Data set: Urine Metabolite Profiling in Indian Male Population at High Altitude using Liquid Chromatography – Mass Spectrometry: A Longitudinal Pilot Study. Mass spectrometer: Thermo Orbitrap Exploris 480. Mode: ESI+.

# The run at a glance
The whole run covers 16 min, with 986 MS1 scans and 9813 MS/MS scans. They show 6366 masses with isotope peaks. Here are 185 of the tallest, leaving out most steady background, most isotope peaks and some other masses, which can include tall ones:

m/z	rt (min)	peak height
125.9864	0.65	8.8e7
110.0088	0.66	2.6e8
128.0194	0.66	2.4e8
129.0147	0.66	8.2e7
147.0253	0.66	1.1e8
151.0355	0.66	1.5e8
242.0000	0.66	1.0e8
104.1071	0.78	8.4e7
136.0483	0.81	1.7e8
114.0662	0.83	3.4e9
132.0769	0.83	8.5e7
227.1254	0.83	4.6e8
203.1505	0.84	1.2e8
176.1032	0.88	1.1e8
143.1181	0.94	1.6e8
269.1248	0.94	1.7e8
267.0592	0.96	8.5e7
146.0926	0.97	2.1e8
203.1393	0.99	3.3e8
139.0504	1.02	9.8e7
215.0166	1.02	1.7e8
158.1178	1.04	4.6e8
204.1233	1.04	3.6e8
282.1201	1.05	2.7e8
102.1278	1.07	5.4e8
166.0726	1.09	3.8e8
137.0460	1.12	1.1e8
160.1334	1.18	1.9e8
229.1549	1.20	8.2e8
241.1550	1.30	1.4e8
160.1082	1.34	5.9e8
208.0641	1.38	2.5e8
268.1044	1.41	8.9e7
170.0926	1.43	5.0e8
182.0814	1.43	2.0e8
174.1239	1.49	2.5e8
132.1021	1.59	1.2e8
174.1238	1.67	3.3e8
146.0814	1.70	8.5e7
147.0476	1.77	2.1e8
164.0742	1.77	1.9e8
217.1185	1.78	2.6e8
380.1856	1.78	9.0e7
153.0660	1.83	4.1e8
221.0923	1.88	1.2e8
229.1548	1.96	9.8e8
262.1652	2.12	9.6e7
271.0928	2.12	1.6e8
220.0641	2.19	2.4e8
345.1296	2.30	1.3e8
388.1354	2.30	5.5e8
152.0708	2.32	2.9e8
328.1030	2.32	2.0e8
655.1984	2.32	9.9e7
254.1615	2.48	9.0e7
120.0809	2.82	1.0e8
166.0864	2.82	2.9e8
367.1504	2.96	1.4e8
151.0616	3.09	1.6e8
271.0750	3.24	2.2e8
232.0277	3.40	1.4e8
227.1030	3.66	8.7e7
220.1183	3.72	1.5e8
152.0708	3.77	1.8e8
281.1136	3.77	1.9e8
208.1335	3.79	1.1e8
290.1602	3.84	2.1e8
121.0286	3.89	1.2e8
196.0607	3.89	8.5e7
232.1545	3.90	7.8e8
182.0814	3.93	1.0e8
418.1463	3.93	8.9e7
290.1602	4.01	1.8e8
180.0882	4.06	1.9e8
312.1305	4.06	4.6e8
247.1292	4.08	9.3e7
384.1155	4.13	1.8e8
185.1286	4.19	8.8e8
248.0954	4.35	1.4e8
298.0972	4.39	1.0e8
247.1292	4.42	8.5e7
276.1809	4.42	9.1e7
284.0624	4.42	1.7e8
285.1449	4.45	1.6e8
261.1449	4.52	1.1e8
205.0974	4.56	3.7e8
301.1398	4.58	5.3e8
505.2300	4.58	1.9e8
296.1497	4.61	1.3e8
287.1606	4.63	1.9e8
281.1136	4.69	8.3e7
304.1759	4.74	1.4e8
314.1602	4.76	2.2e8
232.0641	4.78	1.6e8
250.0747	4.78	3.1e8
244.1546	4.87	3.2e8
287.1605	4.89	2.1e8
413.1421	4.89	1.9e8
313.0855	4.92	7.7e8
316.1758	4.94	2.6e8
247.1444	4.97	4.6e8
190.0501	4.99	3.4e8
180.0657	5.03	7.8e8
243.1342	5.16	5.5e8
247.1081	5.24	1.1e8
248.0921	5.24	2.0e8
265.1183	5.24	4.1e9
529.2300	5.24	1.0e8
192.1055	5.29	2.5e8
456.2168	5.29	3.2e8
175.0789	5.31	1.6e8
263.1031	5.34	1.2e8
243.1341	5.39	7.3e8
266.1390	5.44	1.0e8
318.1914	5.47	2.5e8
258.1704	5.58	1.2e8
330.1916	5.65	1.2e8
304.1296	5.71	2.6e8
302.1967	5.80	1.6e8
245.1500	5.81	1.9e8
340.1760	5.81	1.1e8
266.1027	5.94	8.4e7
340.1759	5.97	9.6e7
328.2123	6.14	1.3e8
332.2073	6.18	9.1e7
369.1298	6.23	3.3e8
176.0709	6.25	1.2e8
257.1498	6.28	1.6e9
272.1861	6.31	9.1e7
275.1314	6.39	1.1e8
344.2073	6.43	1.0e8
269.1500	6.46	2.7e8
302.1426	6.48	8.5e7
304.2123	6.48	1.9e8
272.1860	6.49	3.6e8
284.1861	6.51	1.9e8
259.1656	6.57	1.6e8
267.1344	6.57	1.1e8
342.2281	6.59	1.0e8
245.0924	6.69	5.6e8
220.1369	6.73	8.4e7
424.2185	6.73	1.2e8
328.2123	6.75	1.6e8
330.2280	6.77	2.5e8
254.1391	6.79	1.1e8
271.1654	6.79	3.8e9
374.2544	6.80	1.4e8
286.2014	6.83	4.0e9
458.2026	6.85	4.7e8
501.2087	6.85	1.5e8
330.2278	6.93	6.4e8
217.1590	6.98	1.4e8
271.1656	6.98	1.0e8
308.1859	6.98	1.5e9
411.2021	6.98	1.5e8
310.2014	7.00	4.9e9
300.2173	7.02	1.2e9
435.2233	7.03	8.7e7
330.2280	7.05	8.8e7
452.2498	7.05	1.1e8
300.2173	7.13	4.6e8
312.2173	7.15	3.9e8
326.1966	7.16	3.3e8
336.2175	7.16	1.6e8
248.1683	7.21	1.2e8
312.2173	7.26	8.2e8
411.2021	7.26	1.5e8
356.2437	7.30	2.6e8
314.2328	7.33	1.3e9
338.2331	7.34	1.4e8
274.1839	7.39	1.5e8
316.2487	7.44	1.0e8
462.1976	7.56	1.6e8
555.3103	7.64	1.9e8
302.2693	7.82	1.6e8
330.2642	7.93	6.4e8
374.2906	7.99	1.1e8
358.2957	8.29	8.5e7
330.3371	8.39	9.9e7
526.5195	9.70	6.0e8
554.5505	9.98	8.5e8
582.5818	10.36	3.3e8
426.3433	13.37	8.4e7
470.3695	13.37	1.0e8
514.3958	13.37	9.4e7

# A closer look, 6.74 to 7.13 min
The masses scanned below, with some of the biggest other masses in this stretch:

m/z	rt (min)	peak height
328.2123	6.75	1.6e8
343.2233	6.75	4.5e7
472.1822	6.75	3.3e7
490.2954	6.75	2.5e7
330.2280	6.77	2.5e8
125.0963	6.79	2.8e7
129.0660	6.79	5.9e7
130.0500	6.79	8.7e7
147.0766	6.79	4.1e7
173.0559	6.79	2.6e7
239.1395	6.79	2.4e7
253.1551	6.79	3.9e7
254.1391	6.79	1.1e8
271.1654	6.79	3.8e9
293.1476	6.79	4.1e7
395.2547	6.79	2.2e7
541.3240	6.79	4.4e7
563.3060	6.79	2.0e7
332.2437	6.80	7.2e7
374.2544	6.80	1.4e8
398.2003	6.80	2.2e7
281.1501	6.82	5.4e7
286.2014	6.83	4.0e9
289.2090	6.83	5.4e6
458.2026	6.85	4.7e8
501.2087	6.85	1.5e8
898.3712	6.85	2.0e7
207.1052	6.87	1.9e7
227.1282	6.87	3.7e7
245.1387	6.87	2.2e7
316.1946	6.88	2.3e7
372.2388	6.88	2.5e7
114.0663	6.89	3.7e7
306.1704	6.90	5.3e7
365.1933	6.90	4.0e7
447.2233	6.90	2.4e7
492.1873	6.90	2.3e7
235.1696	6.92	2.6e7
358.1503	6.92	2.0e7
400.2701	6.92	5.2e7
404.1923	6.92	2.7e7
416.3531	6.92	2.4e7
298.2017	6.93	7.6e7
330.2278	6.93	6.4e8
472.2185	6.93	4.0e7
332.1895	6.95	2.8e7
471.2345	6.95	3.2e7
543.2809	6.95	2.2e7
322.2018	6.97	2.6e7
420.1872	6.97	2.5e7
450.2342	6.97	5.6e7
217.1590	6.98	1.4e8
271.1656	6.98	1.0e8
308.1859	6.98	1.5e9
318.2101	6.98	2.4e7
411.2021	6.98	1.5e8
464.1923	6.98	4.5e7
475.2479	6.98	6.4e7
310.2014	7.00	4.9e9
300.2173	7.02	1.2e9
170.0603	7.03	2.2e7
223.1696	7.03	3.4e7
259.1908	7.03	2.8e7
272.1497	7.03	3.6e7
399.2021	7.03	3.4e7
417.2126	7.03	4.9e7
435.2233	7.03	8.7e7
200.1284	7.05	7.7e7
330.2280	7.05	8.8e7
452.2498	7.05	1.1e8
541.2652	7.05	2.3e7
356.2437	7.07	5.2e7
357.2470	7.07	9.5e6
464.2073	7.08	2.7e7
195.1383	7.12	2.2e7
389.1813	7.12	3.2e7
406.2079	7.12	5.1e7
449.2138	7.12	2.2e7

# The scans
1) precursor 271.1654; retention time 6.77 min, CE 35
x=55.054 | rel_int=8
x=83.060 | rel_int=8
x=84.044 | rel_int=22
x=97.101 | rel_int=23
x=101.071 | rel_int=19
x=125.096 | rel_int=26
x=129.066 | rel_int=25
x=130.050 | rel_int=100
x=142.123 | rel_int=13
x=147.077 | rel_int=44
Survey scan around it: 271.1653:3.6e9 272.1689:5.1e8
Ion C13H23N2O4+, likely [M+H]+ of C13H22N2O4; structure open. (p = 0.92). Likely class: Carboxylic acids and derivatives.
Fragment ions:
- 55.054 C4H7+
- 83.060 C4H7N2+
- 84.044 C4H6NO+
- 97.101 C7H13+
- 101.071 C4H9N2O+
- 125.096 C8H13O+
- 129.066 C5H9N2O2+
- 130.050 C5H8NO3+
- 142.123 C8H16NO+
- 147.077 C5H11N2O3+

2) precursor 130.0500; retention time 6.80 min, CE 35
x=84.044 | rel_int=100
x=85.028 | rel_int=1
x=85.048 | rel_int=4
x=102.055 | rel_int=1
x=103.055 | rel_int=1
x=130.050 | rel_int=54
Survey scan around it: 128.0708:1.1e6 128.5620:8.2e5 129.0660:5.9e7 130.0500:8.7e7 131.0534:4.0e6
Composition C5H8NO3+; not identified further. (p = 1.00). Likely class: Carboxylic acids and derivatives. Possibly formed in the source.
Fragment ions:
- 84.044 C4H6NO+ loss of CH2O2
- 130.050 C5H8NO3+ precursor

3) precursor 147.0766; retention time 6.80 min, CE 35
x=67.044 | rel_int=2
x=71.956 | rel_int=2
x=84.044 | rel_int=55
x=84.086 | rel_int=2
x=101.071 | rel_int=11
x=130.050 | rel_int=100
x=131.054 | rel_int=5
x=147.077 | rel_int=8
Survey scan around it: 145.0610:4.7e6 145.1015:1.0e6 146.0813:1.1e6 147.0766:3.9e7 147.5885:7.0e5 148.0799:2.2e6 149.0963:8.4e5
Elutes with scan 1, which has this ion among its fragments, so it may be a piece formed before the scan. From this scan alone: Composition C5H11N2O3+; not identified further. (p = 1.00). Likely class: Carboxylic acids and derivatives. Possibly formed in the source.
Fragment ions:
- 84.044 C4H6NO+ loss of CH5NO2
- 101.071 C4H9N2O+ loss of CH2O2
- 130.050 C5H8NO3+ loss of NH3
- 147.077 C5H11N2O3+ precursor

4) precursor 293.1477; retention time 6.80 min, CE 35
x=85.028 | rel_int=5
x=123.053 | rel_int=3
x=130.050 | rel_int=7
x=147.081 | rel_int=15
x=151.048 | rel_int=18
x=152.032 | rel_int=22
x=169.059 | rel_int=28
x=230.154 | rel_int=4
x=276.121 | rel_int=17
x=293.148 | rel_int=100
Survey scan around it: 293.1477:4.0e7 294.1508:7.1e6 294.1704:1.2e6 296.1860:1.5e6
Elutes with scan 1, and together they fit one molecule, C13H22N2O4, as [M+H]+ there and [M+Na]+ here. The ion is then C13H22N2NaO4+.
Fragment ions:
- 85.028 C4H5O2+
- 123.053 C4H8N2NaO+
- 130.050 C5H8NO3+
- 147.081 C10H11O+
- 151.048 C5H8N2NaO2+
- 152.032 C5H7NNaO3+
- 169.059 C5H10N2NaO3+
- 276.121 C13H19NNaO4+ loss of NH3
- 293.148 C13H22N2NaO4+ precursor

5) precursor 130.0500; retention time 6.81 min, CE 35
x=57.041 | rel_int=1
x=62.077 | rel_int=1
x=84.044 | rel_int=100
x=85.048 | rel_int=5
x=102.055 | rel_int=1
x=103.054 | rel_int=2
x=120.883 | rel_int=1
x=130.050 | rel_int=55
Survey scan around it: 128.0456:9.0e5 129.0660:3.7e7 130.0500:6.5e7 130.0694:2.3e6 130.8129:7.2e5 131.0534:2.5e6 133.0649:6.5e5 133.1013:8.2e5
Composition C5H8NO3+; not identified further. (p = 1.00). Likely class: Carboxylic acids and derivatives. Possibly formed in the source.
Fragment ions:
- 84.044 C4H6NO+ loss of CH2O2
- 130.050 C5H8NO3+ precursor

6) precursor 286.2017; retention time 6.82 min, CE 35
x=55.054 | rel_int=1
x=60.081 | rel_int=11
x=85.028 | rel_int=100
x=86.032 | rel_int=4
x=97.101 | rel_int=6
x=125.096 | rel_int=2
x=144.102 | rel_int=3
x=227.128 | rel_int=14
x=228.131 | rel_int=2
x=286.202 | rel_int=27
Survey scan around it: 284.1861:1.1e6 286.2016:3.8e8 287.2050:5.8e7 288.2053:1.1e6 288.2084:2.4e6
Composition C15H28NO4+; not identified further. (p = 1.00). Likely class: Fatty Acyls.
Fragment ions:
- 60.081 C3H10N+
- 85.028 C4H5O2+
- 97.101 C7H13+
- 227.128 C12H19O4+ loss of C3H9N
- 286.202 C15H28NO4+ precursor

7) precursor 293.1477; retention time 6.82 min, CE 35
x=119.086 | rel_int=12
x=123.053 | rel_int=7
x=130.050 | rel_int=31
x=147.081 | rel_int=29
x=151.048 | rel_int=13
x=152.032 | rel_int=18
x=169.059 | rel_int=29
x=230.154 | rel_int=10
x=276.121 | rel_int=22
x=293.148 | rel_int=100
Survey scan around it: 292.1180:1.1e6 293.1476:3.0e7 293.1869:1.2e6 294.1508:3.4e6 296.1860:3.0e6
Comes out with scan 1, and the two masses fit one molecule, C13H22N2O4, as [M+H]+ there and [M+Na]+ here. So this ion is probably C13H22N2NaO4+.
Fragment ions:
- 119.086 C9H11+
- 123.053 C4H8N2NaO+
- 130.050 C5H8NO3+
- 147.081 C10H11O+
- 151.048 C5H8N2NaO2+
- 152.032 C5H7NNaO3+
- 169.059 C5H10N2NaO3+
- 276.121 C13H19NNaO4+ loss of NH3
- 293.148 C13H22N2NaO4+ precursor

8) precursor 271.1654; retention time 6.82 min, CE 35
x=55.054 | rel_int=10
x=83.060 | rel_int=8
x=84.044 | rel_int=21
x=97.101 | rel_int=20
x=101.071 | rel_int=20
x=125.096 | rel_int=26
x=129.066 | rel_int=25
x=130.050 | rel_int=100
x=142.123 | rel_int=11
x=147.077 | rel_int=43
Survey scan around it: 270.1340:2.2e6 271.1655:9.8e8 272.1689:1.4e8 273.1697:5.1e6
Ion C13H23N2O4+, likely [M+H]+ of C13H22N2O4; structure open. (p = 0.92). Likely class: Carboxylic acids and derivatives.
Fragment ions:
- 55.054 C4H7+
- 83.060 C4H7N2+
- 84.044 C4H6NO+
- 97.101 C7H13+
- 101.071 C4H9N2O+
- 125.096 C8H13O+
- 129.066 C5H9N2O2+
- 130.050 C5H8NO3+
- 142.123 C8H16NO+
- 147.077 C5H11N2O3+

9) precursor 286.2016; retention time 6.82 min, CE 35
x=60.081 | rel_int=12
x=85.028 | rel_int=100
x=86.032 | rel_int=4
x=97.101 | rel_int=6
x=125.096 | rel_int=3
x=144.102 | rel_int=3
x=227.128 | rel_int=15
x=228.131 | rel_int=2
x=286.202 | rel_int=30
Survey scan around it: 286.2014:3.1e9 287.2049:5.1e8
Composition C15H28NO4+; not identified further. (p = 1.00). Likely class: Fatty Acyls.
Fragment ions:
- 60.081 C3H10N+
- 85.028 C4H5O2+
- 97.101 C7H13+
- 227.128 C12H19O4+ loss of C3H9N
- 286.202 C15H28NO4+ precursor

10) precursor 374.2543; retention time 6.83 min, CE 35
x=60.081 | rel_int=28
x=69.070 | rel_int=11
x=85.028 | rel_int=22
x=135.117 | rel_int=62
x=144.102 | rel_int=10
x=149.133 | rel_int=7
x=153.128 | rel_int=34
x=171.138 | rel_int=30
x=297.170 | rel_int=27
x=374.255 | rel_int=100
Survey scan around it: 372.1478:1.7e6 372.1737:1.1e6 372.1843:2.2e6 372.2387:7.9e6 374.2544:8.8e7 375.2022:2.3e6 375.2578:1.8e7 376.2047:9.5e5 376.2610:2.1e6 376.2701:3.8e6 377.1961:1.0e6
Ion formula probably C19H36NO6+. (p = 0.81).
Fragment ions:
- 60.081 C3H10N+
- 69.070 C5H9+
- 85.028 C4H5O2+
- 135.117 C10H15+
- 144.102 C7H14NO2+
- 149.133 C11H17+
- 153.128 C10H17O+
- 171.138 C10H19O2+
- 297.170 C16H25O5+
- 374.255 C19H36NO6+ precursor

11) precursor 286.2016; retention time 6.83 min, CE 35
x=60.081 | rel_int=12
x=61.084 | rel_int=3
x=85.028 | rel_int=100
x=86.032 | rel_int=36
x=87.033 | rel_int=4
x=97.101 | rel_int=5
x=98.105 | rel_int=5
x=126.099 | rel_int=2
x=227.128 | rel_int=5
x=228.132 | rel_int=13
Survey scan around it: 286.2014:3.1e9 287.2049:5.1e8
Fragments are those of a acylcarnitine. Mass fits CAR 8:1, C15H27NO4, as [M+H]+. The chain is known only by its carbons and double bonds.
Fragment ions:
- 60.081 C3H10N+
- 85.028 C4H5O2+
- 97.101 C7H13+
- 227.128 C12H19O4+ loss of C3H9N

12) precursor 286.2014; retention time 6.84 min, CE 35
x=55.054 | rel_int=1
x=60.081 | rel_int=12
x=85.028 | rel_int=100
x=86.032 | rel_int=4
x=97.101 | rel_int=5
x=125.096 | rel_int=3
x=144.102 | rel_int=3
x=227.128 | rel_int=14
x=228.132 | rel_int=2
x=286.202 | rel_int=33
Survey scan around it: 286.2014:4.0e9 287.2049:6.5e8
Composition C15H28NO4+; not identified further. (p = 1.00). Likely class: Fatty Acyls.
Fragment ions:
- 60.081 C3H10N+
- 85.028 C4H5O2+
- 97.101 C7H13+
- 227.128 C12H19O4+ loss of C3H9N
- 286.202 C15H28NO4+ precursor

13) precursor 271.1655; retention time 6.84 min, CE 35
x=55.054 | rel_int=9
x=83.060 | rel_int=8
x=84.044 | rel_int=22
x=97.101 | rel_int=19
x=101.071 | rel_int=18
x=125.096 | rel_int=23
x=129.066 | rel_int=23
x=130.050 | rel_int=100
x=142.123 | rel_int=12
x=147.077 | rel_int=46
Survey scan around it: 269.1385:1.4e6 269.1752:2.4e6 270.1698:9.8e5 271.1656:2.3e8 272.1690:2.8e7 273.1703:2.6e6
Ion C13H23N2O4+, likely [M+H]+ of C13H22N2O4; structure open. (p = 0.92).
Fragment ions:
- 55.054 C4H7+
- 83.060 C4H7N2+
- 84.044 C4H6NO+
- 97.101 C7H13+
- 101.071 C4H9N2O+
- 125.096 C8H13O+
- 129.066 C5H9N2O2+
- 130.050 C5H8NO3+
- 142.123 C8H16NO+
- 147.077 C5H11N2O3+

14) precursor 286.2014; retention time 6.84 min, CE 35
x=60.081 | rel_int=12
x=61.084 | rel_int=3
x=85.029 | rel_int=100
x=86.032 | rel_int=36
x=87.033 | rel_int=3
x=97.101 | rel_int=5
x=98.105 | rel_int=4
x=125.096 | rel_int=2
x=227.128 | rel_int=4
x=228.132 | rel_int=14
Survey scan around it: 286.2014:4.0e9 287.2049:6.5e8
Level 3: CAR 8:1 | C15H27NO4 | [M+H]+.
Fragment ions:
- 60.081 C3H10N+
- 85.029 C4H5O2+
- 97.101 C7H13+
- 227.128 C12H19O4+ loss of C3H9N

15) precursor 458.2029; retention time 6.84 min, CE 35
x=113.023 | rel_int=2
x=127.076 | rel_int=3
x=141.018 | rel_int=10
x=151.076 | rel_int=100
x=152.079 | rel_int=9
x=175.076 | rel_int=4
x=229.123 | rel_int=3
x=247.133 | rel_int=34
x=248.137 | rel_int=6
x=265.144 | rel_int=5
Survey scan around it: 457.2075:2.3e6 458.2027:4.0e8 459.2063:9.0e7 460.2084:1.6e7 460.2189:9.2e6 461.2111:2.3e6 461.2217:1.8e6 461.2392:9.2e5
Ion C21H32NO10+, likely [M+NH4]+ of C21H28O10; structure open. (p = 1.00). Likely class: Organooxygen compounds.
Fragment ions:
- 141.018 C6H5O4+
- 151.076 C9H11O2+
- 175.076 C11H11O2+
- 247.133 C15H19O3+
- 265.144 C15H21O4+
Candidates for C21H28O10 [M+NH4]+, with the chance of each:
- gamma-CEHC glucuronide, Cc1c(OC2OC(C(=O)O)C(O)C(O)C2O)cc2c(c1C)OC(C)(CCC(=O)O)CC2 (0.45)
- other (0.55)

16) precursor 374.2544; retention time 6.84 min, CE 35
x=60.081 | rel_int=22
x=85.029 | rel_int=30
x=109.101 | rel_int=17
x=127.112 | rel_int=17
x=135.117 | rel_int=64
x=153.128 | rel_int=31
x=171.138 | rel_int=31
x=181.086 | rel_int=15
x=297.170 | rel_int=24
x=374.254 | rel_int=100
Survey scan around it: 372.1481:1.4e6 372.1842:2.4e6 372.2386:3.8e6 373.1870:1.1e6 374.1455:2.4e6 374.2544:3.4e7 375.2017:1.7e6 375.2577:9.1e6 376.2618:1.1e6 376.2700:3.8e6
CAR 12:1;O2, C19H35NO6, [M+H]+; acylcarnitine by its class-specific fragments.
Fragment ions:
- 60.081 C3H10N+
- 85.029 C4H5O2+
- 109.101 C8H13+
- 127.112 C8H15O+
- 135.117 C10H15+
- 153.128 C10H17O+
- 171.138 C10H19O2+
- 181.086 C10H13O3+
- 297.170 C16H25O5+
- 374.254 C19H36NO6+ precursor

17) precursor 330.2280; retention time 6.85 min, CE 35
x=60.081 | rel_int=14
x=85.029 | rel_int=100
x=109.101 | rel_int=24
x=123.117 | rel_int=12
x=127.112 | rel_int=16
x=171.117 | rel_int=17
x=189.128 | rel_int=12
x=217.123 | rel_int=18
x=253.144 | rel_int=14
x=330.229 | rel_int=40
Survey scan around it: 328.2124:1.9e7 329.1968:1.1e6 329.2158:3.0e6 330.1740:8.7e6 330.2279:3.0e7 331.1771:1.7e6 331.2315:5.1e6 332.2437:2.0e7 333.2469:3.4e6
Level 3: CAR 10:1;O | C17H31NO5 | [M+H]+.
Fragment ions:
- 60.081 C3H10N+
- 85.029 C4H5O2+
- 109.101 C8H13+
- 123.117 C9H15+
- 127.112 C8H15O+
- 171.117 C13H15+
- 217.123 C14H17O2+
- 253.144 C14H21O4+
- 330.229 C17H32NO5+ precursor

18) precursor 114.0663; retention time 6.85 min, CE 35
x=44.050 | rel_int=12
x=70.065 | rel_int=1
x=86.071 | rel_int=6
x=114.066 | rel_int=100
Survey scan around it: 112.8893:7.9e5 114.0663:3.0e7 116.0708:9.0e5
Ion C4H8N3O+, likely [M+H]+ of C4H7N3O; structure open. (p = 0.93).
Fragment ions:
- 44.050 C2H6N+ loss of C2H2N2O
- 86.071 C3H8N3+ loss of CO
- 114.066 C4H8N3O+ precursor
Candidates for C4H7N3O [M+H]+, with the chance of each:
- Creatinine, CN1CC(=O)NC1=N (0.33)
- other (0.67)

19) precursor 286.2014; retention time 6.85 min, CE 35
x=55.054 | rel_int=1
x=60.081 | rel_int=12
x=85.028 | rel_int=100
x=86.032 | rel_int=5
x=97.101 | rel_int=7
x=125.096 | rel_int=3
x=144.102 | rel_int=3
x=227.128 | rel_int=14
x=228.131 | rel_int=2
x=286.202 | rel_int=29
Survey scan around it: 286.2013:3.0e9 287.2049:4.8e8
Composition C15H28NO4+; not identified further. (p = 1.00). Likely class: Fatty Acyls.
Fragment ions:
- 60.081 C3H10N+
- 85.028 C4H5O2+
- 97.101 C7H13+
- 227.128 C12H19O4+ loss of C3H9N
- 286.202 C15H28NO4+ precursor

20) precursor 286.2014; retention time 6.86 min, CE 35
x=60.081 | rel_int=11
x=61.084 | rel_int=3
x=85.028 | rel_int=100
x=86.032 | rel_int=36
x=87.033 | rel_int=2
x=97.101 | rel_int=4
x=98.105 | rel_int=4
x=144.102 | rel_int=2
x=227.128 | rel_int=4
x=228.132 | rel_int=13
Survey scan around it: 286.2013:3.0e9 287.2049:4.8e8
CAR 8:1, C15H27NO4, [M+H]+; acylcarnitine by its class-specific fragments. The chain is known only by its carbons and double bonds.
Fragment ions:
- 60.081 C3H10N+
- 85.028 C4H5O2+
- 97.101 C7H13+

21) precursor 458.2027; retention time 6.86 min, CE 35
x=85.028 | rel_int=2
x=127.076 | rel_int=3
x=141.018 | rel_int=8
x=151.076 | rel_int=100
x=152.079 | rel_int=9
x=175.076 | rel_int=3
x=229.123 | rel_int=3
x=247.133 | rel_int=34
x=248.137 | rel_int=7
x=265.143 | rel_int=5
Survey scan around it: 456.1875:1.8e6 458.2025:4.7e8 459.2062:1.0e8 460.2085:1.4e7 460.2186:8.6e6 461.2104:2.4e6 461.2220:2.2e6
Ion C21H32NO10+, likely [M+NH4]+ of C21H28O10; structure open. (p = 1.00). Likely class: Organooxygen compounds.
Fragment ions:
- 141.018 C6H5O4+
- 151.076 C9H11O2+
- 247.133 C15H19O3+
- 265.143 C15H21O4+
Candidates for C21H28O10 [M+NH4]+, with the chance of each:
- gamma-CEHC glucuronide, Cc1c(OC2OC(C(=O)O)C(O)C(O)C2O)cc2c(c1C)OC(C)(CCC(=O)O)CC2 (0.45)
- other (0.55)

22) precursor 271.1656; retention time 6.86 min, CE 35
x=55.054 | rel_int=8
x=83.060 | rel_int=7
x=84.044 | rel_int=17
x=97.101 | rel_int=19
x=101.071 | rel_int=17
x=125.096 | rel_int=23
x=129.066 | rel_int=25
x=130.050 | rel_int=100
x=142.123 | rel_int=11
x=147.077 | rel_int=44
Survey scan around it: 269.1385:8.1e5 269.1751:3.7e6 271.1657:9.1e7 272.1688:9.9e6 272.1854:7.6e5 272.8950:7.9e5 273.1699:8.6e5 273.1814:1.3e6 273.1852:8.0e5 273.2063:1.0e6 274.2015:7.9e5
Ion C13H23N2O4+, likely [M+H]+ of C13H22N2O4; structure open. (p = 0.92). Likely class: Carboxylic acids and derivatives.
Fragment ions:
- 55.054 C4H7+
- 83.060 C4H7N2+
- 84.044 C4H6NO+
- 97.101 C7H13+
- 101.071 C4H9N2O+
- 125.096 C8H13O+
- 129.066 C5H9N2O2+
- 130.050 C5H8NO3+
- 142.123 C8H16NO+
- 147.077 C5H11N2O3+

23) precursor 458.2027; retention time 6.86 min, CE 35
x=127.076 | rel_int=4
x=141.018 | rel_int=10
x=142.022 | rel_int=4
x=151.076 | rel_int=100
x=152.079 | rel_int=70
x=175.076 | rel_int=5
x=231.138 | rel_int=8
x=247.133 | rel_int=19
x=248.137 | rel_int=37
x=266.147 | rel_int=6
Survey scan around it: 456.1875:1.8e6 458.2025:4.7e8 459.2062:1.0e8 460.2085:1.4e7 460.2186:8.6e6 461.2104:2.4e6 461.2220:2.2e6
Ion C21H32NO10+, likely [M+NH4]+ of C21H28O10; structure open. (p = 0.96). Likely class: Organooxygen compounds.
Fragment ions:
- 127.076 C7H11O2+
- 141.018 C6H5O4+
- 151.076 C9H11O2+
- 175.076 C11H11O2+
- 231.138 C15H19O2+
- 247.133 C15H19O3+
Candidates for C21H28O10 [M+NH4]+, with the chance of each:
- gamma-CEHC glucuronide, Cc1c(OC2OC(C(=O)O)C(O)C(O)C2O)cc2c(c1C)OC(C)(CCC(=O)O)CC2 (0.18)
- other (0.82)

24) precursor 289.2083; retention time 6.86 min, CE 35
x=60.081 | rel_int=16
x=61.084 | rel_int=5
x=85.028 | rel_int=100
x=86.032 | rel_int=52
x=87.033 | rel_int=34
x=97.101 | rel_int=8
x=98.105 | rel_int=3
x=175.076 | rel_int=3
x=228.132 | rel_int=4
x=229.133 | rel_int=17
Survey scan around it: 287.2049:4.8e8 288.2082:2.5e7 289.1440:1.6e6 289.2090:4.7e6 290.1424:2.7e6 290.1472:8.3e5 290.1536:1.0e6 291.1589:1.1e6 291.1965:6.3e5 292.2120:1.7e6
By mass alone: 85.028 C4H5O2+, 60.081 C3H10N+. Formula: undetermined. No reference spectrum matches.

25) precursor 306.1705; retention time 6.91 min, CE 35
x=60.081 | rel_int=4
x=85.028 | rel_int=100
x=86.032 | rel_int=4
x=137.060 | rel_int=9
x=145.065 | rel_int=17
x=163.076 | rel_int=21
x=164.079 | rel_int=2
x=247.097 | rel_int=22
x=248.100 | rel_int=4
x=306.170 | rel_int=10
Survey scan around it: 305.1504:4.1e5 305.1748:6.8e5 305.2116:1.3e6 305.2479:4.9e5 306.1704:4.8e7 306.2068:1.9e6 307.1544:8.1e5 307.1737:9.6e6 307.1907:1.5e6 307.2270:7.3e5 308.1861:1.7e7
Composition C17H24NO4+; not identified further. (p = 1.00).
Fragment ions:
- 60.081 C3H10N+
- 85.028 C4H5O2+
- 137.060 C8H9O2+
- 145.065 C10H9O+
- 163.076 C10H11O2+
- 247.097 C14H15O4+ loss of C3H9N
- 306.170 C17H24NO4+ precursor

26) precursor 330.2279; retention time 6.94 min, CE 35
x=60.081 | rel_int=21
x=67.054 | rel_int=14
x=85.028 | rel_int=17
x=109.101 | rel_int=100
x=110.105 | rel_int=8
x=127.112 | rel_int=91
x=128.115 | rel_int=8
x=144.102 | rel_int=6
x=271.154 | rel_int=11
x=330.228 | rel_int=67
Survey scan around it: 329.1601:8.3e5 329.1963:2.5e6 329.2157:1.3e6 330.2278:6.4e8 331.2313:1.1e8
Ion C17H32NO5+, likely [M+H]+ of C17H31NO5; structure open. (p = 0.90).
Fragment ions:
- 60.081 C3H10N+
- 67.054 C5H7+
- 85.028 C4H5O2+
- 109.101 C8H13+
- 127.112 C8H15O+
- 144.102 C7H14NO2+
- 271.154 C14H23O5+ loss of C3H9N
- 330.228 C17H32NO5+ precursor

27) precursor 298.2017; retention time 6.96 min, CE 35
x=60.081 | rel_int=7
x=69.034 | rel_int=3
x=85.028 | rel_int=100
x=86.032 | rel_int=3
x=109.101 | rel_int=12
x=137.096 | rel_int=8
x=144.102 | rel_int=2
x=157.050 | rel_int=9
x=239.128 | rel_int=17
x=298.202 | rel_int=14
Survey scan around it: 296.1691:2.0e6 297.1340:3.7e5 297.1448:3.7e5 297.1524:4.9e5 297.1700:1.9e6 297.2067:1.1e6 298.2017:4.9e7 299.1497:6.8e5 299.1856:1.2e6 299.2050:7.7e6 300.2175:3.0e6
Fragments are those of a acylcarnitine. Mass fits CAR 9:2, C16H27NO4, as [M+H]+.
Fragment ions:
- 60.081 C3H10N+
- 85.028 C4H5O2+
- 109.101 C8H13+
- 137.096 C9H13O+
- 157.050 C7H9O4+
- 239.128 C13H19O4+ loss of C3H9N
- 298.202 C16H28NO4+ precursor

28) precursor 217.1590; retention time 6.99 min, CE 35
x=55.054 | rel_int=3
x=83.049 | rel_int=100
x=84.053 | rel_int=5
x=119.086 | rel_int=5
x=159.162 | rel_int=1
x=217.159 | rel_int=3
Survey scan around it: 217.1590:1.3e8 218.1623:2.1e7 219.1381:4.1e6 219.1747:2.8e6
Composition C15H21O+; not identified further. (p = 1.00). Likely class: Prenol lipids.
Fragment ions:
- 83.049 C5H7O+
- 119.086 C9H11+ loss of C6H10O
- 217.159 C15H21O+ precursor

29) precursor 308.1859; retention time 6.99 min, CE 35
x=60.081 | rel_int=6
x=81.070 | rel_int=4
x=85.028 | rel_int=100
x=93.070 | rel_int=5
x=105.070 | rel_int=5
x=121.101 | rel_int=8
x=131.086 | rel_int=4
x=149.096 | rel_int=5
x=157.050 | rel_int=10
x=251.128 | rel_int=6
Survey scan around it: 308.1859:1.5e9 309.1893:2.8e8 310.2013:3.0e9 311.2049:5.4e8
Composition C17H26NO4+; not identified further. (p = 1.00). Likely class: Fatty Acyls.
Fragment ions:
- 60.081 C3H10N+
- 81.070 C6H9+
- 85.028 C4H5O2+
- 93.070 C7H9+
- 105.070 C8H9+
- 121.101 C9H13+
- 149.096 C10H13O+
- 157.050 C7H9O4+
- 251.128 C14H19O4+ loss of C3H7N

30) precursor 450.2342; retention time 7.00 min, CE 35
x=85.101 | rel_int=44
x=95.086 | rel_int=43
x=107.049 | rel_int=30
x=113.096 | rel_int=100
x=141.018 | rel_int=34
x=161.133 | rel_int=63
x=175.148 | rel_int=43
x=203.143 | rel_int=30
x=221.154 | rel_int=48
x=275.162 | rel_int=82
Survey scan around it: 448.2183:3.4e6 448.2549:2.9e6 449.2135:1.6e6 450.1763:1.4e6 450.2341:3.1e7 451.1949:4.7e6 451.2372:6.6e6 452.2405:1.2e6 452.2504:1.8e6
Ion C20H36NO10+, likely [M+NH4]+ of C20H32O10; structure open. (p = 0.90).
Fragment ions:
- 85.101 C6H13+
- 95.086 C7H11+
- 107.049 C7H7O+
- 113.096 C7H13O+
- 141.018 C6H5O4+
- 161.133 C12H17+
- 175.148 C13H19+
- 203.143 C14H19O+
- 221.154 C14H21O2+

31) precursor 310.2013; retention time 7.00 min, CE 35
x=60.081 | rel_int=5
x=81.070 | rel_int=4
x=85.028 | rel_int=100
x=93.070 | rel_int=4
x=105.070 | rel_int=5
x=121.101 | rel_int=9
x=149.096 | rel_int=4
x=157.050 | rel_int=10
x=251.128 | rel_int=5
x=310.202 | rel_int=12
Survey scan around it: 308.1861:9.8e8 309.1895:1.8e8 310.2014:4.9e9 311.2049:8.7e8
Fragments are those of a acylcarnitine. Mass fits CAR 10:3, C17H27NO4, as [M+H]+.
Fragment ions:
- 60.081 C3H10N+
- 81.070 C6H9+
- 85.028 C4H5O2+
- 93.070 C7H9+
- 105.070 C8H9+
- 121.101 C9H13+
- 149.096 C10H13O+
- 157.050 C7H9O4+
- 251.128 C14H19O4+ loss of C3H9N
- 310.202 C17H28NO4+ precursor

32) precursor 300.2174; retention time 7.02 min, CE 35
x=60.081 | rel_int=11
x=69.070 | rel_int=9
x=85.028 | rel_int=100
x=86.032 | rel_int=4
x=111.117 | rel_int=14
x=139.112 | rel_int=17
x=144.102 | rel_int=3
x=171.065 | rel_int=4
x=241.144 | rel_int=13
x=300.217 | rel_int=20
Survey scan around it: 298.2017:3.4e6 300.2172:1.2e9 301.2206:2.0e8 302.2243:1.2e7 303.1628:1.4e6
acylcarnitine; CAR 9:1; C16H29NO4; [M+H]+.
Fragment ions:
- 60.081 C3H10N+
- 69.070 C5H9+
- 85.028 C4H5O2+
- 111.117 C8H15+
- 139.112 C9H15O+
- 171.065 C8H11O4+
- 241.144 C13H21O4+ loss of C3H9N
- 300.217 C16H30NO4+ precursor

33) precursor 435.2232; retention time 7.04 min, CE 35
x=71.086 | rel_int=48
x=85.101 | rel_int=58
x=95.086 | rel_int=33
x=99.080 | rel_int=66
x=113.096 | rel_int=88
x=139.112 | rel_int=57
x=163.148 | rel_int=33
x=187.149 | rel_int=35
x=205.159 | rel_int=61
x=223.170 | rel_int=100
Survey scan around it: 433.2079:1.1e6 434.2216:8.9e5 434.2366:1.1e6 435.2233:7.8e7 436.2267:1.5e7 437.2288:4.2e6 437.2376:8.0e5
Ion C20H35O10+, likely [M+H]+ of C20H34O10; structure open. (p = 0.89).
Fragment ions:
- 71.086 C5H11+
- 85.101 C6H13+
- 95.086 C7H11+
- 99.080 C6H11O+
- 113.096 C7H13O+
- 139.112 C9H15O+
- 163.148 C12H19+
- 187.149 C14H19+
- 205.159 C14H21O+
- 223.170 C14H23O2+

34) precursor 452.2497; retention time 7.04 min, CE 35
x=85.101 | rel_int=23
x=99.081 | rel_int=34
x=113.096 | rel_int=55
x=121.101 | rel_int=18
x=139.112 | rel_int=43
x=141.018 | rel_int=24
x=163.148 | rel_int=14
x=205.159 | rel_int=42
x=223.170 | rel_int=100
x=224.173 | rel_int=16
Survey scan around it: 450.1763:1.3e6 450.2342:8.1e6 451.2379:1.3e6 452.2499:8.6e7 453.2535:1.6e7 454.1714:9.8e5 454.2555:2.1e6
Comes out with scan 33, and the two masses fit one molecule, C20H34O10, as [M+H]+ there and [M+NH4]+ here. So this ion is probably C20H38NO10+.
Fragment ions:
- 85.101 C6H13+
- 99.081 C6H11O+
- 113.096 C7H13O+
- 121.101 C9H13+
- 139.112 C9H15O+
- 141.018 C6H5O4+
- 163.148 C12H19+
- 205.159 C14H21O+
- 223.170 C14H23O2+

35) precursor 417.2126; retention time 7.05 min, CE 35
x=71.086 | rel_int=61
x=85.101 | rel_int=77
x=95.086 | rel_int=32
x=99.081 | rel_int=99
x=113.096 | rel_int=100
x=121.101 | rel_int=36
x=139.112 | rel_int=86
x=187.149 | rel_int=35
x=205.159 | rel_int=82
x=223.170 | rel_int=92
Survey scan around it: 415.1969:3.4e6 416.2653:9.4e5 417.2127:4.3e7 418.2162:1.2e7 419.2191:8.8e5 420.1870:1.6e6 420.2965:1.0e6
Appears at about the same time as scan 33, and the two masses fit one molecule, C20H34O10, as [M+H]+ there and [M+H-H2O]+ here. The ion is then C20H33O9+.
Fragment ions:
- 71.086 C5H11+
- 85.101 C6H13+
- 95.086 C7H11+
- 99.081 C6H11O+
- 113.096 C7H13O+
- 121.101 C9H13+
- 139.112 C9H15O+
- 187.149 C14H19+
- 205.159 C14H21O+
- 223.170 C14H23O2+

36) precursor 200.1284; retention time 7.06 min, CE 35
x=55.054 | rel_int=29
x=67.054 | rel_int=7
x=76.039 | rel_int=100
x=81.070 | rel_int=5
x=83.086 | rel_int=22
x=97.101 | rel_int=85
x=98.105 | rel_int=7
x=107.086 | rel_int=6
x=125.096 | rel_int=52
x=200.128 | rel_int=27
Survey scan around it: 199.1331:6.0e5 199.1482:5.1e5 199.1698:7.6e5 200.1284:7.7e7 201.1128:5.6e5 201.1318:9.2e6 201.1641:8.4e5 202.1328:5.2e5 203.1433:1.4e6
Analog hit: *N=CC(=O)O with * = one 8:1 acyl chain | [M+H]+ | delta +2.0157 | +H2. So [M+H]+ of C10H17NO3. The scaffold is a hypothesis.
Fragment ions:
- 55.054 C4H7+
- 67.054 C5H7+
- 76.039 C2H6NO2+
- 81.070 C6H9+
- 83.086 C6H11+
- 97.101 C7H13+
- 107.086 C8H11+ loss of C2H7NO3
- 125.096 C8H13O+ loss of C2H5NO2
- 200.128 C10H18NO3+ precursor

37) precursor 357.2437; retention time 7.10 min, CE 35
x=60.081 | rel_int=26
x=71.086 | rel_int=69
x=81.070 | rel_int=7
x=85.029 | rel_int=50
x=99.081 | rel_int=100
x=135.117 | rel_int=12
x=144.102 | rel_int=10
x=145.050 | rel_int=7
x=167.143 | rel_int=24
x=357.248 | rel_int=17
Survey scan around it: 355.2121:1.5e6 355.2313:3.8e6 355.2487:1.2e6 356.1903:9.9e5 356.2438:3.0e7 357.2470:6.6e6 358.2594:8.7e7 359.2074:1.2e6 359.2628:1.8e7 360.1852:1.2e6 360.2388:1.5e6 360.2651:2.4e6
By mass alone: 167.143 C11H19O+, 145.050 C6H9O4+, 144.102 C7H14NO2+, 135.117 C10H15+, 99.081 C6H11O+, 85.029 C4H5O2+, 81.070 C6H9+, 71.086 C5H11+, 60.081 C3H10N+. Formula: undetermined. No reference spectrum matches.

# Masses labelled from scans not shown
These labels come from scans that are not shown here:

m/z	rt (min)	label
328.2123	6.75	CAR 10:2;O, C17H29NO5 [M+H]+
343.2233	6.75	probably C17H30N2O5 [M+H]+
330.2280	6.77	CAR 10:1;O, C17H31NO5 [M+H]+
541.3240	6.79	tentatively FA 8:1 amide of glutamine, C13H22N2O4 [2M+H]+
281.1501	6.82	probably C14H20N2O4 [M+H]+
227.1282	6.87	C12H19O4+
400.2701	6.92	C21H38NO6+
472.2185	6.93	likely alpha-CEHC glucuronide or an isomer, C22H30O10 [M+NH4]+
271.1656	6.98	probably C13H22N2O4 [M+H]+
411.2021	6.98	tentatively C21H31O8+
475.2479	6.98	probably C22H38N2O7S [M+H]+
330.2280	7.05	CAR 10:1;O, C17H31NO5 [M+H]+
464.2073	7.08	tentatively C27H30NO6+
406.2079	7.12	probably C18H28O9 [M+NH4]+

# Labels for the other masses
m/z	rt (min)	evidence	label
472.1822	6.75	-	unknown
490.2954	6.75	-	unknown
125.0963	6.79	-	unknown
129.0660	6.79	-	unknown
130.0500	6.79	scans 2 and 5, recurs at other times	C5H8NO3+ (perhaps background, or a peak's tail)
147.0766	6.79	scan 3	C5H11N2O3+
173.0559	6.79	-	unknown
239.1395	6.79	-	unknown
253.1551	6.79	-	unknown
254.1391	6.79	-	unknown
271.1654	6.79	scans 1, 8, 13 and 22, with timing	probably [M+H]+ of the molecule that gives 541.3240 (tentatively FA 8:1 amide of glutamine)
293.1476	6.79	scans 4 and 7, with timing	probably [M+Na]+ of the molecule that gives 541.3240 (tentatively FA 8:1 amide of glutamine)
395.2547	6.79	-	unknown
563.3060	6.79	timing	probably [2M+Na]+ of the molecule that gives 541.3240 (tentatively FA 8:1 amide of glutamine)
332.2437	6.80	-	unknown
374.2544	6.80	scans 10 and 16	CAR 12:1;O2, C19H35NO6 [M+H]+
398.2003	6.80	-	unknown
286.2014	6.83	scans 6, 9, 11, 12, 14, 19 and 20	CAR 8:1, C15H27NO4 [M+H]+
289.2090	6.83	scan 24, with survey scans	probably an isotope peak of 286.2014
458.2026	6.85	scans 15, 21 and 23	probably C21H28O10 [M+NH4]+
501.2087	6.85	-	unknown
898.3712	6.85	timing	probably [2M+NH4]+ of the molecule that gives 458.2026 (C21H28O10)
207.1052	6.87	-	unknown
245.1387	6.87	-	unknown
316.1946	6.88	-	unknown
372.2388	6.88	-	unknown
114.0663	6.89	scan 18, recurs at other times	probably C4H7N3O [M+H]+ (perhaps background, or a peak's tail)
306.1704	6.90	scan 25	C17H24NO4+
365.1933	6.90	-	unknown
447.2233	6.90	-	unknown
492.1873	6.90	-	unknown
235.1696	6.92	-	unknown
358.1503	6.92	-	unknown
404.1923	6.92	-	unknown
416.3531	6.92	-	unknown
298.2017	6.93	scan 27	CAR 9:2, C16H27NO4 [M+H]+
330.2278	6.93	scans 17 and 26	CAR 10:1;O, C17H31NO5 [M+H]+
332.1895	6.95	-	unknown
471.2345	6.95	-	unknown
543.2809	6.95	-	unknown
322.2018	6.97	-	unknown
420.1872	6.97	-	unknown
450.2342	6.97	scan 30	probably C20H32O10 [M+NH4]+
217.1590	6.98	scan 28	C15H21O+
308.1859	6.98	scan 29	C17H26NO4+
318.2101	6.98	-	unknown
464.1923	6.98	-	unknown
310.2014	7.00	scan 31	CAR 10:3, C17H27NO4 [M+H]+
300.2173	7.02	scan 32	CAR 9:1, C16H29NO4 [M+H]+
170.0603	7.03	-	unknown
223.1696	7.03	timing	probably an in-source fragment of the molecule that gives 452.2498 (C20H34O10)
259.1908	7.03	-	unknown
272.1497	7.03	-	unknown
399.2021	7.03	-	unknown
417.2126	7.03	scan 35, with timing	probably [M+H-H2O]+ of the molecule that gives 452.2498 (C20H34O10)
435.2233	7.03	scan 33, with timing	probably [M+H]+ of the molecule that gives 452.2498 (C20H34O10)
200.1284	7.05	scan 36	probably C10H17NO3 [M+H]+
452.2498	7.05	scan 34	probably C20H34O10 [M+NH4]+
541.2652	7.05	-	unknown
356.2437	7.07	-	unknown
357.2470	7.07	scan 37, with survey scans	probably an isotope peak of 356.2437
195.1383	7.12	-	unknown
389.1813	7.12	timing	probably [M+H]+ of the molecule that gives 406.2079 (C18H28O9)
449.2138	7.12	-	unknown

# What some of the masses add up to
- At 6.79 min, 4 masses probably come from one molecule, tentatively FA 8:1 amide of glutamine (C13H22N2O4): 541.3240 [2M+H]+, 271.1654 [M+H]+, 293.1476 [M+Na]+ and 563.3060 [2M+Na]+.
- At 6.85 min, 2 masses probably come from one molecule, C21H28O10: 458.2026 [M+NH4]+ and 898.3712 [2M+NH4]+.
- At 7.05 min, 4 masses probably come from one molecule, C20H34O10: 452.2498 [M+NH4]+, 435.2233 [M+H]+, 417.2126 [M+H-H2O]+ and 223.1696 fragment.
- At 7.12 min, 2 masses probably come from one molecule, C18H28O9: 406.2079 [M+NH4]+ and 389.1813 [M+H]+.